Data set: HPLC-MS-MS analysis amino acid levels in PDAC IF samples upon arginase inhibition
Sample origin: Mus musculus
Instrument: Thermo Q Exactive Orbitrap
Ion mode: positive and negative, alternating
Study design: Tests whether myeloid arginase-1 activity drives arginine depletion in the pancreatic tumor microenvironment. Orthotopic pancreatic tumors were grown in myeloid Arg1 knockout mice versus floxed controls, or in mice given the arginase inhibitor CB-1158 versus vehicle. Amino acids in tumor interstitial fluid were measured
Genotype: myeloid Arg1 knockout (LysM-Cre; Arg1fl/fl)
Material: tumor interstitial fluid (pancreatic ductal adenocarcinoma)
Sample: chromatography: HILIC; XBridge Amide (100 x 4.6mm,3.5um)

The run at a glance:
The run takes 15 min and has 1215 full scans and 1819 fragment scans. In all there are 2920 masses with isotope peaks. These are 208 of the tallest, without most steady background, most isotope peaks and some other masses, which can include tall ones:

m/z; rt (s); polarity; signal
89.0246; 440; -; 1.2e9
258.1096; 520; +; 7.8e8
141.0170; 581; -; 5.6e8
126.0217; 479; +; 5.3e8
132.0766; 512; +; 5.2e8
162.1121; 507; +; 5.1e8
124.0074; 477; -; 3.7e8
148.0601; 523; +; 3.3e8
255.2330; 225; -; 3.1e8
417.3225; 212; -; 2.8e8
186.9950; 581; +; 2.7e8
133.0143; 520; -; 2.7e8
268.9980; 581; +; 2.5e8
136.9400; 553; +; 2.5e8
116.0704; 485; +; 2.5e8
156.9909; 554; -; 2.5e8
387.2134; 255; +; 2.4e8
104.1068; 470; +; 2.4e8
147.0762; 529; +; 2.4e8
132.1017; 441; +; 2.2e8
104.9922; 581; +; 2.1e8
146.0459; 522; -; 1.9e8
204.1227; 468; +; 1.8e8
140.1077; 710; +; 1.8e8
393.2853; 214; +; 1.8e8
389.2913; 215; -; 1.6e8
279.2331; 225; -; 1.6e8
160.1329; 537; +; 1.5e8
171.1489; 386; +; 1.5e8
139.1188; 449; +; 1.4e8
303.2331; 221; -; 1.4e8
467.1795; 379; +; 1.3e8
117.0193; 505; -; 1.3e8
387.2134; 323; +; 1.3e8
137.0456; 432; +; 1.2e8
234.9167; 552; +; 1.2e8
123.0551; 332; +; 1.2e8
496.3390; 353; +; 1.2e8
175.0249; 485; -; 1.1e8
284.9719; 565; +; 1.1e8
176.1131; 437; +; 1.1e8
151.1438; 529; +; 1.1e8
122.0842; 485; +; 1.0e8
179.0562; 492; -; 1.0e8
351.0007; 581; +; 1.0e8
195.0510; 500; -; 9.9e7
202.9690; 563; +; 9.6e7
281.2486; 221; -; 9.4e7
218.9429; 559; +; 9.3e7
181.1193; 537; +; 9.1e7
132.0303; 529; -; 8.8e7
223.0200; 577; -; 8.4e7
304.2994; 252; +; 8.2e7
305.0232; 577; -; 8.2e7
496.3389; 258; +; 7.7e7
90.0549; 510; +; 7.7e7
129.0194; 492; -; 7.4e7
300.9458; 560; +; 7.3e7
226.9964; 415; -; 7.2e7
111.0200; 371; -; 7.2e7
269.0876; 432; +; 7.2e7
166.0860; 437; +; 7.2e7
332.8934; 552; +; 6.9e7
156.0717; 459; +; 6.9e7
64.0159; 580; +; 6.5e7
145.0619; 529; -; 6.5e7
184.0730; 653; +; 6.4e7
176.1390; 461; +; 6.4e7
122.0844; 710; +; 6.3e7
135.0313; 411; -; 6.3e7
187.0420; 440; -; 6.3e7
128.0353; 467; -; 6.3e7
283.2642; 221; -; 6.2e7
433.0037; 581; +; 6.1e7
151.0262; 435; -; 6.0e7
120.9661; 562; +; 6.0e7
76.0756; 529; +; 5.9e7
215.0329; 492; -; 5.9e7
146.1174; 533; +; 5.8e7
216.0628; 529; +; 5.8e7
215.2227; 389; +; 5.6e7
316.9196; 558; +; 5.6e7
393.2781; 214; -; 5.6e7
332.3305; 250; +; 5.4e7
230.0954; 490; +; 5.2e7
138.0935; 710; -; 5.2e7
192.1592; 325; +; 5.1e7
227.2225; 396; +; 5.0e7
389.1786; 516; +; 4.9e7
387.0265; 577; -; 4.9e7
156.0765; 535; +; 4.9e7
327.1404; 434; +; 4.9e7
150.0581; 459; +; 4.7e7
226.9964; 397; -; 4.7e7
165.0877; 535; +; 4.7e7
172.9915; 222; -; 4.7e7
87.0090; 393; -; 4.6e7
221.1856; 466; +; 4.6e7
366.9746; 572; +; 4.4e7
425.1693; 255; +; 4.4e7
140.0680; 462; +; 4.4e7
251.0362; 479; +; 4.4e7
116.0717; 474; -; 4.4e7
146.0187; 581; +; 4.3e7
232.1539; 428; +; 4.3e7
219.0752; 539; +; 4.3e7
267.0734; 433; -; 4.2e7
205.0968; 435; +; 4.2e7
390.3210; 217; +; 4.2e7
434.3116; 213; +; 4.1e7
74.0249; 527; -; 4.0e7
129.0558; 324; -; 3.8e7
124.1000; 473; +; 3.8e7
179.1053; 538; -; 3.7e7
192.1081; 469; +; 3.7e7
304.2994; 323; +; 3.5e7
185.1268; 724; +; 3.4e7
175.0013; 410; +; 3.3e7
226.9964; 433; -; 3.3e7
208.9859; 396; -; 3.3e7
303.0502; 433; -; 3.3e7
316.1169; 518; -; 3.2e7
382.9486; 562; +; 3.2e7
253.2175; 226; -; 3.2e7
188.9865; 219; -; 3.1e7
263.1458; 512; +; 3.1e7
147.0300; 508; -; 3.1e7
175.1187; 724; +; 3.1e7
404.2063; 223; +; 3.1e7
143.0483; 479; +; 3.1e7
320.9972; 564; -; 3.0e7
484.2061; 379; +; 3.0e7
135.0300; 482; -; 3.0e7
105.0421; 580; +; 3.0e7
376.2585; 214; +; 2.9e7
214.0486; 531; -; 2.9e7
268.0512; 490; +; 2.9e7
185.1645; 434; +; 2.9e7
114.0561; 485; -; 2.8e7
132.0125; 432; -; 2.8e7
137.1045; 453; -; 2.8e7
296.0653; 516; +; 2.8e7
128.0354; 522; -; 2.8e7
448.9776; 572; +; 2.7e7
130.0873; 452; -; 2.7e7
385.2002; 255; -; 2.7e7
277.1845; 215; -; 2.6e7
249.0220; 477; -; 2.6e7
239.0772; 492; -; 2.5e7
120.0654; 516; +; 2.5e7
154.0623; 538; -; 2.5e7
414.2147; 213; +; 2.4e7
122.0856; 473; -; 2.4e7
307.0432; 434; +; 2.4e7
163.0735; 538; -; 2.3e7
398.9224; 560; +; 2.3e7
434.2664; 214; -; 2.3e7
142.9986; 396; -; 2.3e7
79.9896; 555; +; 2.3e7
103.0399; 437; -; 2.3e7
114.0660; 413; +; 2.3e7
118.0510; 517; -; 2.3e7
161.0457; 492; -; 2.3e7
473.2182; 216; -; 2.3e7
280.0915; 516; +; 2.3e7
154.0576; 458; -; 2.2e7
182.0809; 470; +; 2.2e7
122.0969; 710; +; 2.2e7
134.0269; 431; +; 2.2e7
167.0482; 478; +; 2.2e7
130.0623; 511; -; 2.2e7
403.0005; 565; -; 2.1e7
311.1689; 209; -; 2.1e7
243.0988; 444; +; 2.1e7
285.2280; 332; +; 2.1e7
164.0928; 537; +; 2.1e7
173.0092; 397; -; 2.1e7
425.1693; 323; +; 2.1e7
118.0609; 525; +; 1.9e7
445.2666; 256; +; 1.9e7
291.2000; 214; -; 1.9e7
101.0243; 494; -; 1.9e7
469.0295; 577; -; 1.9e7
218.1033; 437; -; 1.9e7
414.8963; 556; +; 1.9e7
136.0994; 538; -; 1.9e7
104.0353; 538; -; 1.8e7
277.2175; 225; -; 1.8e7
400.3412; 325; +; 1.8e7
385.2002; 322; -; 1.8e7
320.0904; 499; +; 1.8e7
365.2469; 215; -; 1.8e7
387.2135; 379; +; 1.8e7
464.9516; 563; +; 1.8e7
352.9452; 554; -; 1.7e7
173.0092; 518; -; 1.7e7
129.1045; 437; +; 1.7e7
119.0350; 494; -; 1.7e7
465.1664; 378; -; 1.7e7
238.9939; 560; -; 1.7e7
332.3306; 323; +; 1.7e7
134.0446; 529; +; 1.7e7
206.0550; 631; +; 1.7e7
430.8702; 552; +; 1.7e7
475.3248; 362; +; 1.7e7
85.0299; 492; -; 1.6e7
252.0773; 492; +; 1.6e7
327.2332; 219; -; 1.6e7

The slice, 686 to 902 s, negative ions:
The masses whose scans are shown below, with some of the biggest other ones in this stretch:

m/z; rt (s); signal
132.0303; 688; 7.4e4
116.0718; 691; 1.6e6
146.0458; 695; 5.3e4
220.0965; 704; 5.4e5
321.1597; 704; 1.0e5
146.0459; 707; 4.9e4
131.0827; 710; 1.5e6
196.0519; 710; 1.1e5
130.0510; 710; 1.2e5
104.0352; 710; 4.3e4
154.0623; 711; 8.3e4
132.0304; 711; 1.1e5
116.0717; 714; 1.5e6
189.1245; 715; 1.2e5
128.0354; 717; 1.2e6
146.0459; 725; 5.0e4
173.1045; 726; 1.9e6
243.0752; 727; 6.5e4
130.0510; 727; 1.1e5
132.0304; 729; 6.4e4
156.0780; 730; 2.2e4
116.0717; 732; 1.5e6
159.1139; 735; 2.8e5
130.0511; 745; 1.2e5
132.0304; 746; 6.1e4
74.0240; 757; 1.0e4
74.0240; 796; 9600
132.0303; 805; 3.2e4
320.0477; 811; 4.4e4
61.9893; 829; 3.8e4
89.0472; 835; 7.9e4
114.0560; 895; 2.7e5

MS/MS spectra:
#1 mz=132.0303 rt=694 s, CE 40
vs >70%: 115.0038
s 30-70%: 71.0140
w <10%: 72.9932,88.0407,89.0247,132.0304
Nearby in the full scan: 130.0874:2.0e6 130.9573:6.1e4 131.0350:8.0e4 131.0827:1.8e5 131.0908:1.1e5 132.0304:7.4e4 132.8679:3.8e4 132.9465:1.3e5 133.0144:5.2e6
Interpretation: Ion formula C4H6NO4-; adduct and structure open. Estimated probability 1.00. Likely class: Carboxylic acids and derivatives.
Peaks:
  m/z 132.0304 precursor
  m/z 115.0038 C4H3O4- loss of NH3
  m/z 89.0247 C3H5O3- loss of HNCO
  m/z 88.0407 C3H6NO2- loss of CO2
  m/z 72.9932 C2HO3- loss of C2H5NO
  m/z 71.0140 C3H3O2- loss of CH3NO2

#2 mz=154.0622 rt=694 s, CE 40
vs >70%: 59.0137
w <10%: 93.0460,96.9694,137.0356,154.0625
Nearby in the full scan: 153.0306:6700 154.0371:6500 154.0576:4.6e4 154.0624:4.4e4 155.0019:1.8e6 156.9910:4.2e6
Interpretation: Ion formula C6H8N3O2-; adduct and structure open. Estimated probability 0.99. Likely class: Carboxylic acids and derivatives.
Peaks:
  m/z 154.0625 precursor
  m/z 59.0137 C2H3O2- loss of C4H5N3

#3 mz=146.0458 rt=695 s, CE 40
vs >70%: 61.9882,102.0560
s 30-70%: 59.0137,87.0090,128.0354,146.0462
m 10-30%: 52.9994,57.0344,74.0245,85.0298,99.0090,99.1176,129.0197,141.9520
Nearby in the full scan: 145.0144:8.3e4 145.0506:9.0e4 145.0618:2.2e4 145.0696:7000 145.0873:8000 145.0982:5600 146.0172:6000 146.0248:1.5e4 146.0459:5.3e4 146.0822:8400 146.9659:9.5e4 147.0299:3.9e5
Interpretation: Ion formula C5H8NO4-; adduct and structure open. Estimated probability 1.00.
Peaks:
  m/z 146.0462 precursor
  m/z 129.0197 C5H5O4- loss of NH3
  m/z 128.0354 C5H6NO3- loss of H2O
  m/z 102.0560 C4H8NO2- loss of CO2
  m/z 99.0090 C4H3O3- loss of CH5NO
  m/z 87.0090 C3H3O3- loss of C2H5NO
  m/z 85.0298 C4H5O2- loss of CH3NO2
  m/z 74.0245 C2H4NO2- loss of C3H4O2
  m/z 59.0137 C2H3O2- loss of C3H5NO2
  m/z 57.0344 C3H5O- loss of C2H3NO3

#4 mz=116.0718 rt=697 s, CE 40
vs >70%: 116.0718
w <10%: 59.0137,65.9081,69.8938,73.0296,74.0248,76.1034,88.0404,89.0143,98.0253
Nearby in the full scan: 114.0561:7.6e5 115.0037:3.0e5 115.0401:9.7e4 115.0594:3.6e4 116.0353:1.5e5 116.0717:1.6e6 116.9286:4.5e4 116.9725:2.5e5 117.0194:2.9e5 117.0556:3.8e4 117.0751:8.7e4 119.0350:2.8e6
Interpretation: Ion formula C5H10NO2-; adduct and structure open. Estimated probability 1.00. Likely class: Carboxylic acids and derivatives.
Peaks:
  m/z 116.0718 precursor
  m/z 88.0404 C3H6NO2- loss of C2H4
  m/z 74.0248 C2H4NO2- loss of C3H6
  m/z 73.0296 C3H5O2- loss of C2H5N
  m/z 59.0137 C2H3O2- loss of C3H7N

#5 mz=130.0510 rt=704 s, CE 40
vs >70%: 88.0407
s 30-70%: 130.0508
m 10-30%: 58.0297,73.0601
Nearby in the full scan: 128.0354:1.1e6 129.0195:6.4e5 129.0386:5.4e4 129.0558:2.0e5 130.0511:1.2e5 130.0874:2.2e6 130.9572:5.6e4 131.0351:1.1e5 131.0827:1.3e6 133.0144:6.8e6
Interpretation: Ion formula C5H8NO3-; adduct and structure open. Estimated probability 1.00.
Peaks:
  m/z 130.0508 precursor
  m/z 88.0407 C3H6NO2- loss of C2H2O
  m/z 58.0297 C2H4NO- loss of C3H4O2

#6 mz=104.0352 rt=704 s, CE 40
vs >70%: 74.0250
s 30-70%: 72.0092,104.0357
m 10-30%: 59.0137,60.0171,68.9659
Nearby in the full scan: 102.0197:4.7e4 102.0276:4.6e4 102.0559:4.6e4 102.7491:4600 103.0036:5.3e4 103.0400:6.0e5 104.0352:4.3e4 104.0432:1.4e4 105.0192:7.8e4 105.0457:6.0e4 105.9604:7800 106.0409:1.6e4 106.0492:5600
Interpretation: Likely formula C3H7NO3 ([M-H]-, ion C3H6NO3-). Estimated probability 0.97.
Peaks:
  m/z 104.0357 precursor
  m/z 74.0250 C2H4NO2- loss of CH2O
  m/z 72.0092 C2H2NO2- loss of CH4O
  m/z 59.0137 C2H3O2- loss of CH3NO
Candidates for C3H7NO3 [M-H]-, with the chance of each:
  SERINE, NC(CO)C(=O)O 41%
  2,3-dihydroxypropanamide, NC(=O)C(O)CO 11%
  N,2-dihydroxy-N-methylacetamide, CN(O)C(=O)CO (in silico) 3%
  other 45%

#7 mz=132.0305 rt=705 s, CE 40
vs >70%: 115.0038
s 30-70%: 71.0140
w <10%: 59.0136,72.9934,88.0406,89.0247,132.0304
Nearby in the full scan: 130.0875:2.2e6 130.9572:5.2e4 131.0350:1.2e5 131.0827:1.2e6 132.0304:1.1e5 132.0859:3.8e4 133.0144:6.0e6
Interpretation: Aspartic acid, NC(CC(=O)O)C(=O)O; C4H7NO4, [M-H]-. No standard was run. Estimated probability 0.95. Likely class: Carboxylic acids and derivatives.
Peaks:
  m/z 132.0304 precursor
  m/z 115.0038 C4H3O4- loss of NH3
  m/z 89.0247 C3H5O3- loss of HNCO
  m/z 88.0406 C3H6NO2- loss of CO2
  m/z 72.9934 C2HO3- loss of C2H5NO
  m/z 71.0140 C3H3O2- loss of CH3NO2
Candidates for C4H7NO4 [M-H]-, with the chance of each:
  Aspartic acid, NC(CC(=O)O)C(=O)O 95%
  other 5%

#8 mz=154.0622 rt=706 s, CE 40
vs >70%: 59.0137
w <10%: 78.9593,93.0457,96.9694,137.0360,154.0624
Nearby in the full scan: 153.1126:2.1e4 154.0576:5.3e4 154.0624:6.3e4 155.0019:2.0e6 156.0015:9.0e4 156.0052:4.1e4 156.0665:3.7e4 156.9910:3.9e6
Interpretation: Ion formula C6H8N3O2-; adduct and structure open. Estimated probability 0.99. Likely class: Carboxylic acids and derivatives.
Peaks:
  m/z 154.0624 precursor
  m/z 137.0360 C6H5N2O2- loss of NH3
  m/z 93.0457 C5H5N2- loss of CH3NO2
  m/z 59.0137 C2H3O2- loss of C4H5N3

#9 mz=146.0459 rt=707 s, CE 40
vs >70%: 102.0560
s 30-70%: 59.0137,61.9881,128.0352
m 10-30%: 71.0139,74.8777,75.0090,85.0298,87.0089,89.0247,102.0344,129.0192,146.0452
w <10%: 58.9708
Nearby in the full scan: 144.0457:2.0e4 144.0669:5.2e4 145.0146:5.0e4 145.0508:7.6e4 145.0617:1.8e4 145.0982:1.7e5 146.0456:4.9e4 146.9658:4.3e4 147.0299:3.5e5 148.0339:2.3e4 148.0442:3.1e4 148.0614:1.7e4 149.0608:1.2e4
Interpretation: Ion formula C5H8NO4-; adduct and structure open. Estimated probability 1.00.
Peaks:
  m/z 146.0452 precursor
  m/z 129.0192 C5H5O4- loss of NH3
  m/z 128.0352 C5H6NO3- loss of H2O
  m/z 102.0560 C4H8NO2- loss of CO2
  m/z 89.0247 C3H5O3- loss of C2H3NO
  m/z 87.0089 C3H3O3- loss of C2H5NO
  m/z 85.0298 C4H5O2- loss of CH3NO2
  m/z 75.0090 C2H3O3- loss of C3H5NO
  m/z 71.0139 C3H3O2- loss of C2H5NO2
  m/z 59.0137 C2H3O2- loss of C3H5NO2

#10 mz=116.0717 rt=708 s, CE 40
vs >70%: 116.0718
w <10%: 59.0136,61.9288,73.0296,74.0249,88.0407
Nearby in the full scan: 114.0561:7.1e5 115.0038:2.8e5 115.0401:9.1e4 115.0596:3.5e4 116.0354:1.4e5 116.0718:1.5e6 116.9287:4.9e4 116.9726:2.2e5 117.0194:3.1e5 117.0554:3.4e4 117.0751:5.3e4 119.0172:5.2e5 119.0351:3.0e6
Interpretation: Ion formula C5H10NO2-; adduct and structure open. Estimated probability 1.00. Likely class: Carboxylic acids and derivatives.
Peaks:
  m/z 116.0718 precursor
  m/z 88.0407 C3H6NO2- loss of C2H4
  m/z 74.0249 C2H4NO2- loss of C3H6
  m/z 73.0296 C3H5O2- loss of C2H5N
  m/z 59.0136 C2H3O2- loss of C3H7N

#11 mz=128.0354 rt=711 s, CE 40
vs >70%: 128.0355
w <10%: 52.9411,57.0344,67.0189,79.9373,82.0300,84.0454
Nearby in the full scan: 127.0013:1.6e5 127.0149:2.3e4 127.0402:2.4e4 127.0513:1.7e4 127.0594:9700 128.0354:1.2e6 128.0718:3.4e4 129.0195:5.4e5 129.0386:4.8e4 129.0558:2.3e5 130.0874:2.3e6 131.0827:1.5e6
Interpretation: Ion formula C5H6NO3-; adduct and structure open. Estimated probability 1.00. Likely class: Carboxylic acids and derivatives.
Peaks:
  m/z 128.0355 precursor
  m/z 84.0454 C4H6NO- loss of CO2
  m/z 82.0300 C4H4NO- loss of CH2O2
  m/z 67.0189 C4H3O- loss of CH3NO2
  m/z 57.0344 C3H5O- loss of C2HNO2

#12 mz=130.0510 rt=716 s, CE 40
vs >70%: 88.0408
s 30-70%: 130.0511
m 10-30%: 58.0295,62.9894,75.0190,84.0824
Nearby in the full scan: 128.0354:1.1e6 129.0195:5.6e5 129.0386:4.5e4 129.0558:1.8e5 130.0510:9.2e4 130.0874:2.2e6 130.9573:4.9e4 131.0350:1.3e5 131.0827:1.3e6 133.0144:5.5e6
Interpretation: Ion formula C5H8NO3-; adduct and structure open. Estimated probability 1.00. Likely class: Carboxylic acids and derivatives.
Peaks:
  m/z 130.0511 precursor
  m/z 88.0408 C3H6NO2- loss of C2H2O
  m/z 58.0295 C2H4NO- loss of C3H4O2

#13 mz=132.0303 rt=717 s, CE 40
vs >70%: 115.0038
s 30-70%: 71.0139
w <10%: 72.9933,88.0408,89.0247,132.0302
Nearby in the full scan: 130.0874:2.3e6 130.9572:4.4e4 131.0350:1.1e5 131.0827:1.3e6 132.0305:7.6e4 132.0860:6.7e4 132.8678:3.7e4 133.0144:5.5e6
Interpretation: Ion formula C4H6NO4-; adduct and structure open. Estimated probability 1.00. Likely class: Carboxylic acids and derivatives.
Peaks:
  m/z 132.0302 precursor
  m/z 115.0038 C4H3O4- loss of NH3
  m/z 89.0247 C3H5O3- loss of HNCO
  m/z 88.0408 C3H6NO2- loss of CO2
  m/z 72.9933 C2HO3- loss of C2H5NO
  m/z 71.0139 C3H3O2- loss of CH3NO2

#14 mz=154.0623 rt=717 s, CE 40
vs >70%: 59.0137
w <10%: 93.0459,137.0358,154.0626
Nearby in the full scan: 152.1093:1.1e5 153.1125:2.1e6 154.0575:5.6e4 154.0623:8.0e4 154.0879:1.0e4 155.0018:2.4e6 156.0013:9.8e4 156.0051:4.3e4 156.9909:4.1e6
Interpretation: Ion formula C6H8N3O2-; adduct and structure open. Estimated probability 0.99.
Peaks:
  m/z 154.0626 precursor
  m/z 59.0137 C2H3O2- loss of C4H5N3

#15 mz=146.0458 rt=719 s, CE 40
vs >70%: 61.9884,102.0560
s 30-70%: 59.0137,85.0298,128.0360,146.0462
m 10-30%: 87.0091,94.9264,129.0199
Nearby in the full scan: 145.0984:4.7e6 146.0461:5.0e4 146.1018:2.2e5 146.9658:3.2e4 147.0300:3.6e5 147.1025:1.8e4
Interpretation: Ion formula C5H8NO4-; adduct and structure open. Estimated probability 1.00. Likely class: Carboxylic acids and derivatives.
Peaks:
  m/z 146.0462 precursor
  m/z 129.0199 C5H5O4- loss of NH3
  m/z 128.0360 C5H6NO3- loss of H2O
  m/z 102.0560 C4H8NO2- loss of CO2
  m/z 87.0091 C3H3O3- loss of C2H5NO
  m/z 85.0298 C4H5O2- loss of CH3NO2
  m/z 59.0137 C2H3O2- loss of C3H5NO2

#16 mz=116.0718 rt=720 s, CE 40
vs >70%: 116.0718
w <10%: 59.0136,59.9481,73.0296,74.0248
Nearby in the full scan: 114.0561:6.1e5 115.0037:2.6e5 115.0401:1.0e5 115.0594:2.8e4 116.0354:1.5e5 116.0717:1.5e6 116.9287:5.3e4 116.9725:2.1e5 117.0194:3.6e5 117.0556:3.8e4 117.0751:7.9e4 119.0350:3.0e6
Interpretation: Ion formula C5H10NO2-; adduct and structure open. Estimated probability 0.99.
Peaks:
  m/z 116.0718 precursor
  m/z 74.0248 C2H4NO2- loss of C3H6
  m/z 73.0296 C3H5O2- loss of C2H5N
  m/z 59.0136 C2H3O2- loss of C3H7N

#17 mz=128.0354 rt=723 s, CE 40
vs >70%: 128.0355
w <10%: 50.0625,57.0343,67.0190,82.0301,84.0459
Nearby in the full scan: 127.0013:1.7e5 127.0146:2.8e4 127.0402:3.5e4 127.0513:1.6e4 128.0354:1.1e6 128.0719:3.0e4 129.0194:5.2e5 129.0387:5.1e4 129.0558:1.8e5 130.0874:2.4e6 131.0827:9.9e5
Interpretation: Ion formula C5H6NO3-; adduct and structure open. Estimated probability 1.00.
Peaks:
  m/z 128.0355 precursor
  m/z 84.0459 C4H6NO- loss of CO2
  m/z 82.0301 C4H4NO- loss of CH2O2
  m/z 67.0190 C4H3O- loss of CH3NO2
  m/z 57.0343 C3H5O- loss of C2HNO2

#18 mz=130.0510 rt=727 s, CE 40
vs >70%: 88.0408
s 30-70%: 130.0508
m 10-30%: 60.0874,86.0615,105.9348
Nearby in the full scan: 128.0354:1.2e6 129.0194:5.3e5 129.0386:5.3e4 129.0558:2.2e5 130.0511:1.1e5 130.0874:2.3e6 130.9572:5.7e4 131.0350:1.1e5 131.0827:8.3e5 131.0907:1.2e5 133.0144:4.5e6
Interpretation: Ion formula C5H8NO3-; adduct and structure open. Estimated probability 0.97. Likely class: Carboxylic acids and derivatives.
Peaks:
  m/z 130.0508 precursor
  m/z 88.0408 C3H6NO2- loss of C2H2O
  m/z 86.0615 C4H8NO- loss of CO2

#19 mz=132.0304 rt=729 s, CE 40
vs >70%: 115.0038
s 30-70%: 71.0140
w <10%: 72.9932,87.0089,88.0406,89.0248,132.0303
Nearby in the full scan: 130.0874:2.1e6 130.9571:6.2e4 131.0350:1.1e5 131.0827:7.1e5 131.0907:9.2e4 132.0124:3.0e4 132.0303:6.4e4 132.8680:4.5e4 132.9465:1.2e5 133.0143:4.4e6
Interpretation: Ion formula C4H6NO4-; adduct and structure open. Estimated probability 1.00.
Peaks:
  m/z 132.0303 precursor
  m/z 115.0038 C4H3O4- loss of NH3
  m/z 89.0248 C3H5O3- loss of HNCO
  m/z 88.0406 C3H6NO2- loss of CO2
  m/z 72.9932 C2HO3- loss of C2H5NO
  m/z 71.0140 C3H3O2- loss of CH3NO2

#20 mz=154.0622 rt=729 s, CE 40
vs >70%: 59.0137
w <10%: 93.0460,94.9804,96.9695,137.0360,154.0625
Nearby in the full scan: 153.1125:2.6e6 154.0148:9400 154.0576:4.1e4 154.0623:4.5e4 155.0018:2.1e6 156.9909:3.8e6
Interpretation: Ion formula C6H8N3O2-; adduct and structure open. Estimated probability 0.99. Likely class: Carboxylic acids and derivatives.
Peaks:
  m/z 154.0625 precursor
  m/z 59.0137 C2H3O2- loss of C4H5N3

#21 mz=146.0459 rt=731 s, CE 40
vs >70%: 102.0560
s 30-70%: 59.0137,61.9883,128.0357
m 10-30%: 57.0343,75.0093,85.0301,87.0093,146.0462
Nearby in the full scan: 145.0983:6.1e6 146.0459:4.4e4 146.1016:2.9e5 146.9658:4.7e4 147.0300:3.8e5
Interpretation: Ion formula C5H8NO4-; adduct and structure open. Estimated probability 1.00. Likely class: Carboxylic acids and derivatives.
Peaks:
  m/z 146.0462 precursor
  m/z 128.0357 C5H6NO3- loss of H2O
  m/z 102.0560 C4H8NO2- loss of CO2
  m/z 87.0093 C3H3O3- loss of C2H5NO
  m/z 85.0301 C4H5O2- loss of CH3NO2
  m/z 75.0093 C2H3O3- loss of C3H5NO
  m/z 59.0137 C2H3O2- loss of C3H5NO2
  m/z 57.0343 C3H5O- loss of C2H3NO3

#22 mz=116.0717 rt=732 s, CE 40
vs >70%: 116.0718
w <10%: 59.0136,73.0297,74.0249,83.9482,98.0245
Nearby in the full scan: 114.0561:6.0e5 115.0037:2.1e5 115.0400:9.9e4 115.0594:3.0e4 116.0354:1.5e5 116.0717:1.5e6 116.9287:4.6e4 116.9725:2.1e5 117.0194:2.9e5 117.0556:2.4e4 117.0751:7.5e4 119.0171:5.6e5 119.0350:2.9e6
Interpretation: Ion formula C5H10NO2-; adduct and structure open. Estimated probability 1.00. Likely class: Carboxylic acids and derivatives.
Peaks:
  m/z 116.0718 precursor
  m/z 74.0249 C2H4NO2- loss of C3H6
  m/z 73.0297 C3H5O2- loss of C2H5N
  m/z 59.0136 C2H3O2- loss of C3H7N

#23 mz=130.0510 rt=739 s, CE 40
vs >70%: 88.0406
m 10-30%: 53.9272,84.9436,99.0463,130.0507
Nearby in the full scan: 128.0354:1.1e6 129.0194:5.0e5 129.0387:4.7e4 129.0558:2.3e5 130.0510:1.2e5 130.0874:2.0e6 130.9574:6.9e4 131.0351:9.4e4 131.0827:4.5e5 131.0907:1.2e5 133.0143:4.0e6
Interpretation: Ion formula C5H8NO3-; adduct and structure open. Estimated probability 0.99.
Peaks:
  m/z 130.0507 precursor
  m/z 88.0406 C3H6NO2- loss of C2H2O

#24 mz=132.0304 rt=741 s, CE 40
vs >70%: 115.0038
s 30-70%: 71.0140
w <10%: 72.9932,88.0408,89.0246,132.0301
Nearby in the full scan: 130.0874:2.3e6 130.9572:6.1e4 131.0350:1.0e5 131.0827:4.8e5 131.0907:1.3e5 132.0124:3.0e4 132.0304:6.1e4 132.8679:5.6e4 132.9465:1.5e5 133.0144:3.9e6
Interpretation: Aspartic acid, NC(CC(=O)O)C(=O)O; C4H7NO4, [M-H]-. No standard was run. Estimated probability 0.95. Likely class: Carboxylic acids and derivatives.
Peaks:
  m/z 132.0301 precursor
  m/z 115.0038 C4H3O4- loss of NH3
  m/z 89.0246 C3H5O3- loss of HNCO
  m/z 88.0408 C3H6NO2- loss of CO2
  m/z 72.9932 C2HO3- loss of C2H5NO
  m/z 71.0140 C3H3O2- loss of CH3NO2
Candidates for C4H7NO4 [M-H]-, with the chance of each:
  Aspartic acid, NC(CC(=O)O)C(=O)O 95%
  other 5%

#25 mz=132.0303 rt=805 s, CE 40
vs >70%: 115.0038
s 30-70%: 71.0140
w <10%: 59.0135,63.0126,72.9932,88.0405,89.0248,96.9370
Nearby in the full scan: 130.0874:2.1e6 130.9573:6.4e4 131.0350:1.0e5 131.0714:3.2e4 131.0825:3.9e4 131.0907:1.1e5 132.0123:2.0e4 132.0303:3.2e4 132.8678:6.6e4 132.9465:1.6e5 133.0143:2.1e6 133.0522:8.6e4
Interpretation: Ion formula C4H6NO4-; adduct and structure open. Estimated probability 1.00. Likely class: Carboxylic acids and derivatives.
Peaks:
  m/z 115.0038 C4H3O4- loss of NH3
  m/z 89.0248 C3H5O3- loss of HNCO
  m/z 88.0405 C3H6NO2- loss of CO2
  m/z 72.9932 C2HO3- loss of C2H5NO
  m/z 71.0140 C3H3O2- loss of CH3NO2

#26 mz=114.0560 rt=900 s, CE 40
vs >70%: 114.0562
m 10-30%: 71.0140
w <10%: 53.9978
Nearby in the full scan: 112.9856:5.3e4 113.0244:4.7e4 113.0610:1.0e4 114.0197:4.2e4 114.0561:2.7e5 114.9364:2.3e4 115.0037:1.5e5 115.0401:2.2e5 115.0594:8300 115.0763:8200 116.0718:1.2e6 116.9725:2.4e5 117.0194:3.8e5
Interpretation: Likely formula C5H9NO2 ([M-H]-, ion C5H8NO2-). Estimated probability 0.92. Likely class: Carboxylic acids and derivatives. A better scan would help confirm this.
Peaks:
  m/z 114.0562 precursor
  m/z 71.0140 C3H3O2- loss of C2H5N
  m/z 53.9978 C2NO- loss of C3H8O
Candidates for C5H9NO2 [M-H]-, with the chance of each:
  4-methylazetidine-2-carboxylic acid, CC1CC(C(=O)O)N1 8%
  Allylglycine, C=CCC(N)C(=O)O 3%
  other 89%

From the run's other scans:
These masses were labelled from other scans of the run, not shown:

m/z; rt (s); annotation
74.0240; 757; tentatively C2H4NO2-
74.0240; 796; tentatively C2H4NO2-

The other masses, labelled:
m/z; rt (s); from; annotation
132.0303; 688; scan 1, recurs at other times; C4H6NO4- (perhaps background, or a peak's tail)
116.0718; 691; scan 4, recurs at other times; C5H10NO2- (perhaps background, or a peak's tail)
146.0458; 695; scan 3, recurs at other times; C5H8NO4- (perhaps background, or a peak's tail)
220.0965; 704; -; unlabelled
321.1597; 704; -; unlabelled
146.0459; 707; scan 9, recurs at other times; C5H8NO4- (perhaps background, or a peak's tail)
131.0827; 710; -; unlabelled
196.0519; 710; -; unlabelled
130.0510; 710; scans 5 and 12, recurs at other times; C5H8NO3- (perhaps background, or a peak's tail)
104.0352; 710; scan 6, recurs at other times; probably C3H7NO3 [M-H]- (perhaps background, or a peak's tail)
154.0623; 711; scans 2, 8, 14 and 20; C6H8N3O2-
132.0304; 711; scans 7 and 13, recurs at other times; Aspartic acid, C4H7NO4 [M-H]- (perhaps background, or a peak's tail)
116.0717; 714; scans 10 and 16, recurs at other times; C5H10NO2- (perhaps background, or a peak's tail)
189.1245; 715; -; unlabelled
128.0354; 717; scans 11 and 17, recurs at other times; C5H6NO3- (perhaps background, or a peak's tail)
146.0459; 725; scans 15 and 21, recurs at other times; C5H8NO4- (perhaps background, or a peak's tail)
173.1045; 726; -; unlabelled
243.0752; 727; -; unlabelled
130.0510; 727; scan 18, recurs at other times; C5H8NO3- (perhaps background, or a peak's tail)
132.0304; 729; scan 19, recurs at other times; C4H6NO4- (perhaps background, or a peak's tail)
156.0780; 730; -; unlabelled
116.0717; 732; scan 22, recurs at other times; C5H10NO2- (perhaps background, or a peak's tail)
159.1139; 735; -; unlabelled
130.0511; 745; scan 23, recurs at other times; C5H8NO3- (perhaps background, or a peak's tail)
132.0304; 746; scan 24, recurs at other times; Aspartic acid, C4H7NO4 [M-H]- (perhaps background, or a peak's tail)
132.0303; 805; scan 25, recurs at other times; C4H6NO4- (perhaps background, or a peak's tail)
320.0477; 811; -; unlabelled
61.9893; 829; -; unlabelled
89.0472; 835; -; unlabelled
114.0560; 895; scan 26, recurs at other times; probably C5H9NO2 [M-H]- (perhaps background, or a peak's tail)